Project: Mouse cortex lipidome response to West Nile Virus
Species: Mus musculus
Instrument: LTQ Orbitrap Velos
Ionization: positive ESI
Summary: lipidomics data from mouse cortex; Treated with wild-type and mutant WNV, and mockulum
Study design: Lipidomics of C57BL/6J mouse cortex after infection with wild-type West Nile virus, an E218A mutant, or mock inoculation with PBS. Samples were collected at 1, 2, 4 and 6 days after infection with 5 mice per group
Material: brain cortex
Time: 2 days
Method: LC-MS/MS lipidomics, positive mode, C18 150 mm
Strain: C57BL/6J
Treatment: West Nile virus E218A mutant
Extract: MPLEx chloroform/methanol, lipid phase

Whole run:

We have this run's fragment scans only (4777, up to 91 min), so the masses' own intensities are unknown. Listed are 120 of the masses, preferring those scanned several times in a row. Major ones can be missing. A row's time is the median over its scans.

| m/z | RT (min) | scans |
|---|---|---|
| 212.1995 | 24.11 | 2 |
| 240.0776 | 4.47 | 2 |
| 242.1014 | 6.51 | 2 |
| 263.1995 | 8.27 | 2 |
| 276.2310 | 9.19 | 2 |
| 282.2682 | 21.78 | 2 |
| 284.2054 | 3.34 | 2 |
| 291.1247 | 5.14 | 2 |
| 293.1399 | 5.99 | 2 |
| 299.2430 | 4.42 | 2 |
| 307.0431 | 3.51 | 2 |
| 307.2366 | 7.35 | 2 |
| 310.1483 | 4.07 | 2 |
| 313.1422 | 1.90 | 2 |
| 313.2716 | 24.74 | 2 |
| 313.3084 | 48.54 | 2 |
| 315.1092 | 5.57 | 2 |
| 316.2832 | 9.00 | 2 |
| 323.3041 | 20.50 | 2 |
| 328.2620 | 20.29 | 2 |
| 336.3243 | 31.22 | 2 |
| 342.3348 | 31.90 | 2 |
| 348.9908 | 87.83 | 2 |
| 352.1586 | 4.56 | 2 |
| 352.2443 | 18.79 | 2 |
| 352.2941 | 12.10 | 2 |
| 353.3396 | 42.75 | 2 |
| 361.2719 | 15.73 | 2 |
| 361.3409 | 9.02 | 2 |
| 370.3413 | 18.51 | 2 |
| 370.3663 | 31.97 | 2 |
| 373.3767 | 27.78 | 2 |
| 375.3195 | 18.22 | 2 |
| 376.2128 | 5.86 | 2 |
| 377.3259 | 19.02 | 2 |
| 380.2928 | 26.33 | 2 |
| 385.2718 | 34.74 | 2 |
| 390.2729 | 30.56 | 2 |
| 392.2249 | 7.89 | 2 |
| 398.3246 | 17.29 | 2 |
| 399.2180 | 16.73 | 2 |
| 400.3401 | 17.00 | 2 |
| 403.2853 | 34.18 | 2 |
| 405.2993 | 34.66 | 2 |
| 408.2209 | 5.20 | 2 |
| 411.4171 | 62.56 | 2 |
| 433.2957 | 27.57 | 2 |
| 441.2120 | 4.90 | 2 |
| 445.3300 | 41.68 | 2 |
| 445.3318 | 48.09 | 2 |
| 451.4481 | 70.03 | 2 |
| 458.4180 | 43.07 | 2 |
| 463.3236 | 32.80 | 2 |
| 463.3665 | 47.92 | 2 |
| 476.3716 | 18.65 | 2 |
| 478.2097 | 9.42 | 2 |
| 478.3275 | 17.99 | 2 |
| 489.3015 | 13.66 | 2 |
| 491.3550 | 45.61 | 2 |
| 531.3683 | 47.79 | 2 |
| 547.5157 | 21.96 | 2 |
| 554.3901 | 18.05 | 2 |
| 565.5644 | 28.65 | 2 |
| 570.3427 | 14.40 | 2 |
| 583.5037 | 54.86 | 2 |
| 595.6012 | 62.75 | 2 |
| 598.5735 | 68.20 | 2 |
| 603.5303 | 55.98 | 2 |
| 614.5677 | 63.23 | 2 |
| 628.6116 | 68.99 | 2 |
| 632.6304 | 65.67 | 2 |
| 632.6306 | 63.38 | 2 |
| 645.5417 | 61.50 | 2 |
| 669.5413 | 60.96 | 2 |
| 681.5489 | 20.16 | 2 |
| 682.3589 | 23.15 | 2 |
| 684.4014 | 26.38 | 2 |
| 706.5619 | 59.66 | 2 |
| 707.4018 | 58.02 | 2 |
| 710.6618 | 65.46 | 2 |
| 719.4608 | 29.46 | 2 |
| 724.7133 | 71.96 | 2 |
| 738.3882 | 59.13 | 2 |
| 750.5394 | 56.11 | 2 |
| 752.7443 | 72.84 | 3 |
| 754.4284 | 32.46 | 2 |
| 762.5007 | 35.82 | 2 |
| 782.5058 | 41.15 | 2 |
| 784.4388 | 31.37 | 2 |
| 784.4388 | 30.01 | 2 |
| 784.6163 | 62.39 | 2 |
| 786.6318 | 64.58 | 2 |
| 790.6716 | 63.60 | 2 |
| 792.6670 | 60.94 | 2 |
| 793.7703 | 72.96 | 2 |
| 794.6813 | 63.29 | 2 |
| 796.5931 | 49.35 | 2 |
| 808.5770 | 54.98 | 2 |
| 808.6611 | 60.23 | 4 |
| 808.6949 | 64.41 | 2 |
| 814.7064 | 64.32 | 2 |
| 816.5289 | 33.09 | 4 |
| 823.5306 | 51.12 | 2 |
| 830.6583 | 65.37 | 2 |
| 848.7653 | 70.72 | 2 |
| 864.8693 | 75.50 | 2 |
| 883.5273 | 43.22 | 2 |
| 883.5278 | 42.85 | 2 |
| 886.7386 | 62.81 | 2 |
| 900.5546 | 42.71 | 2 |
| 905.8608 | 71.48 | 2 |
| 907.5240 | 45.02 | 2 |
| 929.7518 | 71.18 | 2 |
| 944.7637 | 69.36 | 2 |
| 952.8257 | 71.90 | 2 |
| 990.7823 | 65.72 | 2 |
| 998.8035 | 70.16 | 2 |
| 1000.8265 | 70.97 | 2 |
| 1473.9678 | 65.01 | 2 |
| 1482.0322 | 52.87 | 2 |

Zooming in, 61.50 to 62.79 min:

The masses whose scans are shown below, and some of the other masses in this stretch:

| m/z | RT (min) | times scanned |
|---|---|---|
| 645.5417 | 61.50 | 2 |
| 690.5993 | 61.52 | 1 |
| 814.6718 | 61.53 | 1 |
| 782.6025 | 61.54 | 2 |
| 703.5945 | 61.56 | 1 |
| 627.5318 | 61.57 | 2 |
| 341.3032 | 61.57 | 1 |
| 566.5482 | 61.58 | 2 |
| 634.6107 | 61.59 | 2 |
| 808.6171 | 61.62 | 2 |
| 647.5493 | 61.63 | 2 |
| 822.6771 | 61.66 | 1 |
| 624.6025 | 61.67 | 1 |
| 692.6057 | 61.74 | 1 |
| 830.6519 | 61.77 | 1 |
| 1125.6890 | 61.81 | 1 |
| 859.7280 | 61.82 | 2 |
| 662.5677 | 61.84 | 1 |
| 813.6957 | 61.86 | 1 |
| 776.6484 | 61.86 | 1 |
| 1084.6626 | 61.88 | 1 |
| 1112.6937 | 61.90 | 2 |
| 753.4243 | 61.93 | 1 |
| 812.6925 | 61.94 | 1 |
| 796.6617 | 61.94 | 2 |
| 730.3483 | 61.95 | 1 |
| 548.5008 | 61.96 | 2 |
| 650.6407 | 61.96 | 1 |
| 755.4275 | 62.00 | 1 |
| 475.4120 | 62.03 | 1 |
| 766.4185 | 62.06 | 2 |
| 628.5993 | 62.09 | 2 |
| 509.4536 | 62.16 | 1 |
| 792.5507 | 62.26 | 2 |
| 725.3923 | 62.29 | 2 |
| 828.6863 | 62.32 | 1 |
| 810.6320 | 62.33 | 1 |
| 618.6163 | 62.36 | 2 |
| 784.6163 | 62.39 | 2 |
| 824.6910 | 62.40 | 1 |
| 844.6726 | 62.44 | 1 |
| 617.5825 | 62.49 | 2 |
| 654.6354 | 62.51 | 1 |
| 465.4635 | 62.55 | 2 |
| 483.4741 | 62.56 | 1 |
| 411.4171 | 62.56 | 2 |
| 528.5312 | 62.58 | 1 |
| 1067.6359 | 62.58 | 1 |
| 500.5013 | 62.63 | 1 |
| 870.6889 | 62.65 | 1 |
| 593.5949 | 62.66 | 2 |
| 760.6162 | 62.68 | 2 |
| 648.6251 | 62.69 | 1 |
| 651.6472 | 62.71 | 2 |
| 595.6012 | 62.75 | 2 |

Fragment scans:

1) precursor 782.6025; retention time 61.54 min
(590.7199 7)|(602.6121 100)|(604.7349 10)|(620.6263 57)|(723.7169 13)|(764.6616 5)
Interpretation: Best ion formula, uncertain: C45H85NO7P+. This scan alone may not settle the call.

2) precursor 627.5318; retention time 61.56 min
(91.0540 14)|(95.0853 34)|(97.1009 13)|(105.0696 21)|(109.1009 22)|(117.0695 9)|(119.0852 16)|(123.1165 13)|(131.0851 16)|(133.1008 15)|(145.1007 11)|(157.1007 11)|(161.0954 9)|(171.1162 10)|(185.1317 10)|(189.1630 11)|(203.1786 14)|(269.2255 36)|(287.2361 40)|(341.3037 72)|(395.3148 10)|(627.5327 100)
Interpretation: Ion C41H71O4+, likely [M+H-H2O]+ of C41H72O5; structure open. Confidence 0.93. Class: Glycerolipids.
Peak assignments:
- 627.5327 precursor
- 395.3148 C24H43O4+
- 341.3037 C21H41O3+
- 287.2361 C20H31O+
- 269.2255 C20H29+
- 203.1786 C15H23+
- 189.1630 C14H21+
- 185.1317 C14H17+
- 171.1162 C13H15+
- 161.0954 C11H13O+
- 157.1007 C12H13+
- 145.1007 C11H13+
- 133.1008 C10H13+
- 131.0851 C10H11+
- 123.1165 C9H15+
- 119.0852 C9H11+
- 117.0695 C9H9+
- 109.1009 C8H13+
- 105.0696 C8H9+
- 97.1009 C7H13+
- 95.0853 C7H11+
- 91.0540 C7H7+

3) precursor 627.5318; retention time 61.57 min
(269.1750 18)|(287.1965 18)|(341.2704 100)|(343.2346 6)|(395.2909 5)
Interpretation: The ion is C41H71O4+. This scan alone may not settle the call.

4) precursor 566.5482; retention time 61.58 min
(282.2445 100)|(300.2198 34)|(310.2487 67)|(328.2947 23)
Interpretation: The ion is C36H72NO3+. This scan alone may not settle the call.

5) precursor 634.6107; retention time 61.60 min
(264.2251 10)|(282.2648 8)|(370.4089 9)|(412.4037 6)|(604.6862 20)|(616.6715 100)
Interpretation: Best ion formula, uncertain: C41H80NO3+. This scan alone may not settle the call. Much of the strong signal is not assigned to this ion.

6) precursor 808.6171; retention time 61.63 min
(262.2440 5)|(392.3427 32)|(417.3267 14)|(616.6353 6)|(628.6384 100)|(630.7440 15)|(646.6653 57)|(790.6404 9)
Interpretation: Best ion formula, uncertain: C47H87NO7P+. This scan alone may not settle the call. Confidence 0.70.
Peak assignments:
- 628.6384 C43H82NO+ (C4H5O6P lost)
- 616.6353 C42H82NO+ (C5H5O6P lost)

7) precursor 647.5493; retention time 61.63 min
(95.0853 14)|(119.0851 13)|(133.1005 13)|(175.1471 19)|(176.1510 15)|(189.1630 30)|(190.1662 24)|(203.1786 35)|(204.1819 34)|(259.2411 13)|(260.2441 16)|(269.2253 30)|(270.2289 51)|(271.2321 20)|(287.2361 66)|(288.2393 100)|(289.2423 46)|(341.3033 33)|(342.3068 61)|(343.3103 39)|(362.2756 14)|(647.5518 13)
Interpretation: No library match. No formula scored well. Small ions: 133.1005 C10H13+, 119.0851 C9H11+, 95.0853 C7H11+.

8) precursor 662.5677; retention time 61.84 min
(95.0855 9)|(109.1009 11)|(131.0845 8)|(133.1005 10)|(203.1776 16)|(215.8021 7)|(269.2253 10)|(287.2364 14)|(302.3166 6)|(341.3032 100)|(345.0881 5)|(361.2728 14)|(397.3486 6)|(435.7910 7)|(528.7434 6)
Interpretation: C41H72O5, [M+NH4]+: DG 18:0_20:4 or an isomer (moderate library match). Double-bond positions are not determined. Class: diacylglycerol.
Peak assignments:
- 361.2728 C23H37O3+
- 341.3032 C21H41O3+
- 287.2364 C20H31O+
- 269.2253 C20H29+
- 133.1005 C10H13+
- 131.0845 C10H11+
- 109.1009 C8H13+
- 95.0855 C7H11+

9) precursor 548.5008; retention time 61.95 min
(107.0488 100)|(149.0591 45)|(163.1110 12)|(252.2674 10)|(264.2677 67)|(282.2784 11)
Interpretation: The fragments point to ceramide: Cer 18:1;O2/17:2, C35H65NO3, [M+H]+. Double-bond positions are not determined.
Peak assignments:
- 282.2784 C18H36NO+
- 264.2677 C18H34N+
- 252.2674 C17H34N+
- 163.1110 C11H15O+
- 149.0591 C9H9O2+
- 107.0488 C7H7O+

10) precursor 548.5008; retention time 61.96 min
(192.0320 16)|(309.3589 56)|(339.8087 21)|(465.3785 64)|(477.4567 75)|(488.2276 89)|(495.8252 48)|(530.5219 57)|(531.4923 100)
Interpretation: Best ion formula, uncertain: C35H66NO3+. This scan alone may not settle the call.

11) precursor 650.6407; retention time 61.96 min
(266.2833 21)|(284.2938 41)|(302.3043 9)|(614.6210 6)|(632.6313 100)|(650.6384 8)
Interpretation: Ion C42H84NO3+, likely [M+H]+ of C42H83NO3; structure open. Confidence 1.00. Class: Sphingolipids.
Peak assignments:
- 650.6384 precursor
- 632.6313 C42H82NO2+ (H2O lost)
- 614.6210 C42H80NO+ (2 H2O lost)
- 302.3043 C18H40NO2+
- 284.2938 C18H38NO+
- 266.2833 C18H36N+

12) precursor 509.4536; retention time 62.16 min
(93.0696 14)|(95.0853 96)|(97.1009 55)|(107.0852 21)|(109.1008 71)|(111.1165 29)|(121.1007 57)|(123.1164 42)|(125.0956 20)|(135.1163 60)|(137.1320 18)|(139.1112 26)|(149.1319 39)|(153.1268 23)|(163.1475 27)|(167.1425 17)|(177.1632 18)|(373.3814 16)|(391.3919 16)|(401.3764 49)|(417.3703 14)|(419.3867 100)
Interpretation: The ion is C32H61O4+. Confidence 0.92.
Peak assignments:
- 419.3867 C28H51O2+ (C4H10O2 lost)
- 391.3919 C27H51O+ (C5H10O3 lost)
- 373.3814 C27H49+ (C5H12O4 lost)
- 177.1632 C13H21+
- 167.1425 C11H19O+
- 163.1475 C12H19+
- 153.1268 C10H17O+
- 149.1319 C11H17+
- 139.1112 C9H15O+
- 137.1320 C10H17+
- 135.1163 C10H15+
- 125.0956 C8H13O+
- 123.1164 C9H15+
- 121.1007 C9H13+
- 111.1165 C8H15+
- 109.1008 C8H13+
- 107.0852 C8H11+
- 97.1009 C7H13+
- 95.0853 C7H11+
- 93.0696 C7H9+

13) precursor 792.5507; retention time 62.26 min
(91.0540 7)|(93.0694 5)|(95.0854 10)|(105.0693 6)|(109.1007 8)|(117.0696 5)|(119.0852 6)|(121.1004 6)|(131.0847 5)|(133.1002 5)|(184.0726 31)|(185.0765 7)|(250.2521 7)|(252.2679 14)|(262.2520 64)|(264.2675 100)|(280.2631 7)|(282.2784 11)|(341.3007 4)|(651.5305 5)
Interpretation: Best ion formula, uncertain: C45H79NO8P+. This scan alone may not settle the call. Confidence 0.68.
Peak assignments:
- 282.2784 C18H36NO+
- 280.2631 C18H34NO+
- 264.2675 C18H34N+
- 262.2520 C18H32N+
- 252.2679 C17H34N+
- 250.2521 C17H32N+
- 184.0726 C5H15NO4P+
- 133.1002 C10H13+
- 131.0847 C10H11+
- 121.1004 C9H13+
- 119.0852 C9H11+
- 117.0696 C9H9+
- 109.1007 C8H13+
- 105.0693 C8H9+
- 95.0854 C7H11+
- 93.0694 C7H9+
- 91.0540 C7H7+

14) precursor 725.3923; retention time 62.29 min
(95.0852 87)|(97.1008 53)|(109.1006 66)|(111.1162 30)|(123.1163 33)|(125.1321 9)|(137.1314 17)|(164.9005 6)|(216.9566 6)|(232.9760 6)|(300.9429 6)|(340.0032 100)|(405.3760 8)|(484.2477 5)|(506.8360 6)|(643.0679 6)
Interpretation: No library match. No formula scored well. Small ions: 137.1314 C10H17+, 125.1321 C9H17+, 123.1163 C9H15+, 111.1162 C8H15+, 109.1006 C8H13+, 97.1008 C7H13+, 95.0852 C7H11+.

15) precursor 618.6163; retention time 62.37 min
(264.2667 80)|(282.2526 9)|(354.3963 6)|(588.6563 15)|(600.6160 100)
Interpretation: Level 3: Cer 18:1;O2/23:0 | C41H81NO3 | [M+H-H2O]+. Double-bond positions are not determined.
Peak assignments:
- 264.2667 C18H34N+

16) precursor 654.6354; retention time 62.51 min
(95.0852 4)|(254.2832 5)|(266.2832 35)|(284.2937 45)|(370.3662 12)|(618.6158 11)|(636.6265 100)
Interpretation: Ion C41H84NO4+, likely [M+H]+ of C41H83NO4; structure open. Confidence 1.00. Class: Sphingolipids.
Peak assignments:
- 636.6265 C41H82NO3+ (H2O lost)
- 618.6158 C41H80NO2+ (2 H2O lost)
- 370.3662 C23H48NO2+
- 284.2937 C18H38NO+
- 266.2832 C18H36N+
- 254.2832 C17H36N+
- 95.0852 C7H11+

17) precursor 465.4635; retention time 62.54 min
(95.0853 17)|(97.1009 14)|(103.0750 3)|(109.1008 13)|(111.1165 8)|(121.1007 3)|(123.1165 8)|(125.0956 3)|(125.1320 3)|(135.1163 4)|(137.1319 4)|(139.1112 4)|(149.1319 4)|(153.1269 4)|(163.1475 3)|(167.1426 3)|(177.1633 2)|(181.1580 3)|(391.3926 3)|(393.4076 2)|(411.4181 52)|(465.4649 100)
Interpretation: Best ion formula, uncertain: C31H61O2+. Another ion of the same compound would help confirm this. Confidence 0.60.
Peak assignments:
- 465.4649 precursor
- 411.4181 C27H55O2+ (C4H6 lost)
- 393.4076 C27H53O+ (C4H8O lost)
- 391.3926 C27H51O+ (C4H10O lost)
- 181.1580 C12H21O+
- 177.1633 C13H21+
- 167.1426 C11H19O+
- 163.1475 C12H19+
- 153.1269 C10H17O+
- 149.1319 C11H17+
- 139.1112 C9H15O+
- 137.1319 C10H17+
- 135.1163 C10H15+
- 125.1320 C9H17+
- 125.0956 C8H13O+
- 123.1165 C9H15+
- 121.1007 C9H13+
- 111.1165 C8H15+
- 109.1008 C8H13+
- 103.0750 C5H11O2+
- 97.1009 C7H13+
- 95.0853 C7H11+

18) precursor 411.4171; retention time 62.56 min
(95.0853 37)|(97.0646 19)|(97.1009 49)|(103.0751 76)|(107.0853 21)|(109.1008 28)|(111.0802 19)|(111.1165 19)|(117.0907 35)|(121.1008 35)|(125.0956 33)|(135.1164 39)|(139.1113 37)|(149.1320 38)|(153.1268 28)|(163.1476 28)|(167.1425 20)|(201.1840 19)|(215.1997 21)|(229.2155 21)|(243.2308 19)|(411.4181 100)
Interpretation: Ion C27H55O2+, likely [M+H]+ of C27H54O2; structure open. Confidence 0.91. Class: Fatty Acyls.
Peak assignments:
- 411.4181 precursor
- 243.2308 C15H31O2+ (C12H24 lost)
- 229.2155 C14H29O2+ (C13H26 lost)
- 215.1997 C13H27O2+ (C14H28 lost)
- 201.1840 C12H25O2+
- 167.1425 C11H19O+
- 163.1476 C12H19+
- 153.1268 C10H17O+
- 149.1320 C11H17+
- 139.1113 C9H15O+
- 135.1164 C10H15+
- 125.0956 C8H13O+
- 121.1008 C9H13+
- 117.0907 C6H13O2+
- 111.1165 C8H15+
- 111.0802 C7H11O+
- 109.1008 C8H13+
- 107.0853 C8H11+
- 103.0751 C5H11O2+
- 97.1009 C7H13+
- 97.0646 C6H9O+
- 95.0853 C7H11+
Chance of each structure for C27H54O2 [M+H]+:
- Methyl hexacosanoate, CCCCCCCCCCCCCCCCCCCCCCCCCC(=O)OC: 33%
- 3-methylbutyl docosanoate, CCCCCCCCCCCCCCCCCCCCCC(=O)OCCC(C)C: 3%
- none of these: 64%

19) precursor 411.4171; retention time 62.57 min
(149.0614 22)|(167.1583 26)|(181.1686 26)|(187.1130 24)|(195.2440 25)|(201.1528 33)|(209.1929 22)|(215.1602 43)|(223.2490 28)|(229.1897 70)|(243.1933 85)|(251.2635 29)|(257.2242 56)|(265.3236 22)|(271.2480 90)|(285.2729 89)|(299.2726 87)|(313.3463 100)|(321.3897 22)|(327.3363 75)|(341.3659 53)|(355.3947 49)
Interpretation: Best ion formula, uncertain: C27H55O2+. This scan alone may not settle the call. Much of the strong signal is not assigned to this ion.

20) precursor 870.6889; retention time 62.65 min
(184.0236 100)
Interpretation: Best ion formula, uncertain: C50H97NO8P+. Confidence 0.59.
Peak assignments:
- 184.0236 C7H6NO5+

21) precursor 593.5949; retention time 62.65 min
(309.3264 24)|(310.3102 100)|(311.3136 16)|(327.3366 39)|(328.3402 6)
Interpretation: [M+H]+ of C38H76N2O2; probably CCCCCCCCCCCCCCCCCC(=O)NCCNC(=O)CCCCCCCCCCCCCCCCC or a near isomer. Confidence 0.75. Class: Fatty Acyls.
Peak assignments:
- 327.3366 C20H43N2O+
- 310.3102 C20H40NO+
- 309.3264 C20H41N2+

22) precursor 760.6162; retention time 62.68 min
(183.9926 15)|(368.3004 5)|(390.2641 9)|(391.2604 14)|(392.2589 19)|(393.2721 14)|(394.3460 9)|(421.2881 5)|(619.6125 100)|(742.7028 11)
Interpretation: Best ion formula, uncertain: C43H87NO7P+. This scan alone may not settle the call.

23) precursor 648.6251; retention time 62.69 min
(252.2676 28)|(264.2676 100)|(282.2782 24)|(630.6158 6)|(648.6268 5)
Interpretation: Level 3: Cer 18:1;O2/24:1 | C42H81NO3 | [M+H]+. Double-bond positions are not determined.
Peak assignments:
- 648.6268 precursor
- 630.6158 C42H80NO2+ (H2O lost)
- 282.2782 C18H36NO+
- 264.2676 C18H34N+
- 252.2676 C17H34N+

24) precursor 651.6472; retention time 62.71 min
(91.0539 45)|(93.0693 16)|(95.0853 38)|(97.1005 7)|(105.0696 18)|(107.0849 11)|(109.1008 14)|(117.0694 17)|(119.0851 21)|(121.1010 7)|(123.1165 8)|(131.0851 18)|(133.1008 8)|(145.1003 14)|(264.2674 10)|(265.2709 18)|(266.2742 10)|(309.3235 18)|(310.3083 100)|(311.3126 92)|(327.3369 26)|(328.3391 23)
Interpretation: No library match. No formula scored well. Small ions: 145.1003 C11H13+, 133.1008 C10H13+, 131.0851 C10H11+, 123.1165 C9H15+, 121.1010 C9H13+, 119.0851 C9H11+, 117.0694 C9H9+, 109.1008 C8H13+, 107.0849 C8H11+, 105.0696 C8H9+, 97.1005 C7H13+, 95.0853 C7H11+, 93.0693 C7H9+, 91.0539 C7H7+. Possible markers: 91.0539 (benzyl or tropylium).

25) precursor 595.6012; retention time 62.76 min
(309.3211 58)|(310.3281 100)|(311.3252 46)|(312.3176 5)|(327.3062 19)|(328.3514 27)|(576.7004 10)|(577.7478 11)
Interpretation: Best ion formula, uncertain: C38H77N2O2+. The selected precursor is its M+2 isotope peak.

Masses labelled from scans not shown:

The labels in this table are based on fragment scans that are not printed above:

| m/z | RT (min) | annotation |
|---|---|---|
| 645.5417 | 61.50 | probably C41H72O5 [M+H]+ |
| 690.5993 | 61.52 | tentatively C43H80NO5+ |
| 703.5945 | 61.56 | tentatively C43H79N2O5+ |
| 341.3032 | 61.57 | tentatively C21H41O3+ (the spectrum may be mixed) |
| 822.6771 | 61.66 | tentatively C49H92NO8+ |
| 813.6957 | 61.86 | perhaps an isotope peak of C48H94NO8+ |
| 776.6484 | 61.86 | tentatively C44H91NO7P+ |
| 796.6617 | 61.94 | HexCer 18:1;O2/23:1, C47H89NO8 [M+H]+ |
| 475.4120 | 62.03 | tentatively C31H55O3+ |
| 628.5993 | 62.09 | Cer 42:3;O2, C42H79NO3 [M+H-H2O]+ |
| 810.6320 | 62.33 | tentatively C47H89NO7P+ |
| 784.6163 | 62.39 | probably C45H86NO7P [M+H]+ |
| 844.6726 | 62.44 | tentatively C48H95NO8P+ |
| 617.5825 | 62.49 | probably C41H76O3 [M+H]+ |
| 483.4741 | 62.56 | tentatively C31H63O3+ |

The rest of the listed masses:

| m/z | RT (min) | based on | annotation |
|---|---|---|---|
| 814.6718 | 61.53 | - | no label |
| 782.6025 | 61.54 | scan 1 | tentatively C45H85NO7P+ |
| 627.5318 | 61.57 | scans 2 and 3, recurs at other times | probably C41H72O5 [M+H-H2O]+ (perhaps background, or a peak's tail) |
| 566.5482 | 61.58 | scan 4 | probably C36H72NO3+ |
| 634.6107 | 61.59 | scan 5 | tentatively C41H80NO3+ (the spectrum may be mixed) |
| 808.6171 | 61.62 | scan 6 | tentatively C47H87NO7P+ |
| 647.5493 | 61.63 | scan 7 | no label |
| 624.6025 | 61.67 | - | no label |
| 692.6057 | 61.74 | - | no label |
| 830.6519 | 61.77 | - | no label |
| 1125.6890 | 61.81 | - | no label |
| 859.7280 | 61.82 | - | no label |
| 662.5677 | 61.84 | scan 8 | tentatively DG 18:0_20:4 or an isomer, C41H72O5 [M+NH4]+ |
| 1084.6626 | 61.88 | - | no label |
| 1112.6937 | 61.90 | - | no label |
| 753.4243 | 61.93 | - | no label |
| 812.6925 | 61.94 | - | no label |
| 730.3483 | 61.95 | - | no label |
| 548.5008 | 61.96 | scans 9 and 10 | Cer 18:1;O2/17:2, C35H65NO3 [M+H]+ |
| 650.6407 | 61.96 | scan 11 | probably C42H83NO3 [M+H]+ |
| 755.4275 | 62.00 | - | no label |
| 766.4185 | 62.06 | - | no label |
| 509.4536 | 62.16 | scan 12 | C32H61O4+ |
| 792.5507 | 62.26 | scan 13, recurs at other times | tentatively C45H79NO8P+ (perhaps background, or a peak's tail) |
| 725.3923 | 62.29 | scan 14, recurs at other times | no label (perhaps background, or a peak's tail) |
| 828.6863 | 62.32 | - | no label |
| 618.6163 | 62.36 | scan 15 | Cer 18:1;O2/23:0, C41H81NO3 [M+H-H2O]+ |
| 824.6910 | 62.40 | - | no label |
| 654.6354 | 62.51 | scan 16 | probably C41H83NO4 [M+H]+ |
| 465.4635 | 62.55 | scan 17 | tentatively C31H61O2+ |
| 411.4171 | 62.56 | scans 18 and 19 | probably C27H54O2 [M+H]+ |
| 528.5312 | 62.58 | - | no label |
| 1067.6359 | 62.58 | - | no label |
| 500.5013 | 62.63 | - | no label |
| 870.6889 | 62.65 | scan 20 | tentatively C50H97NO8P+ |
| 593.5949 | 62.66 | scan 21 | likely CCCCCCCCCCCCCCCCCC(=O)NCCNC(=O)CCCCCCCCCCCCCCCCC or an isomer, C38H76N2O2 [M+H]+, usually a lab contaminant |
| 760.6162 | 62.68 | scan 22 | tentatively C43H87NO7P+ |
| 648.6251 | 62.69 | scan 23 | Cer 18:1;O2/24:1, C42H81NO3 [M+H]+ |
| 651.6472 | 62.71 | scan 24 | no label |
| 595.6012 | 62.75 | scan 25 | perhaps an isotope peak of C38H77N2O2+ |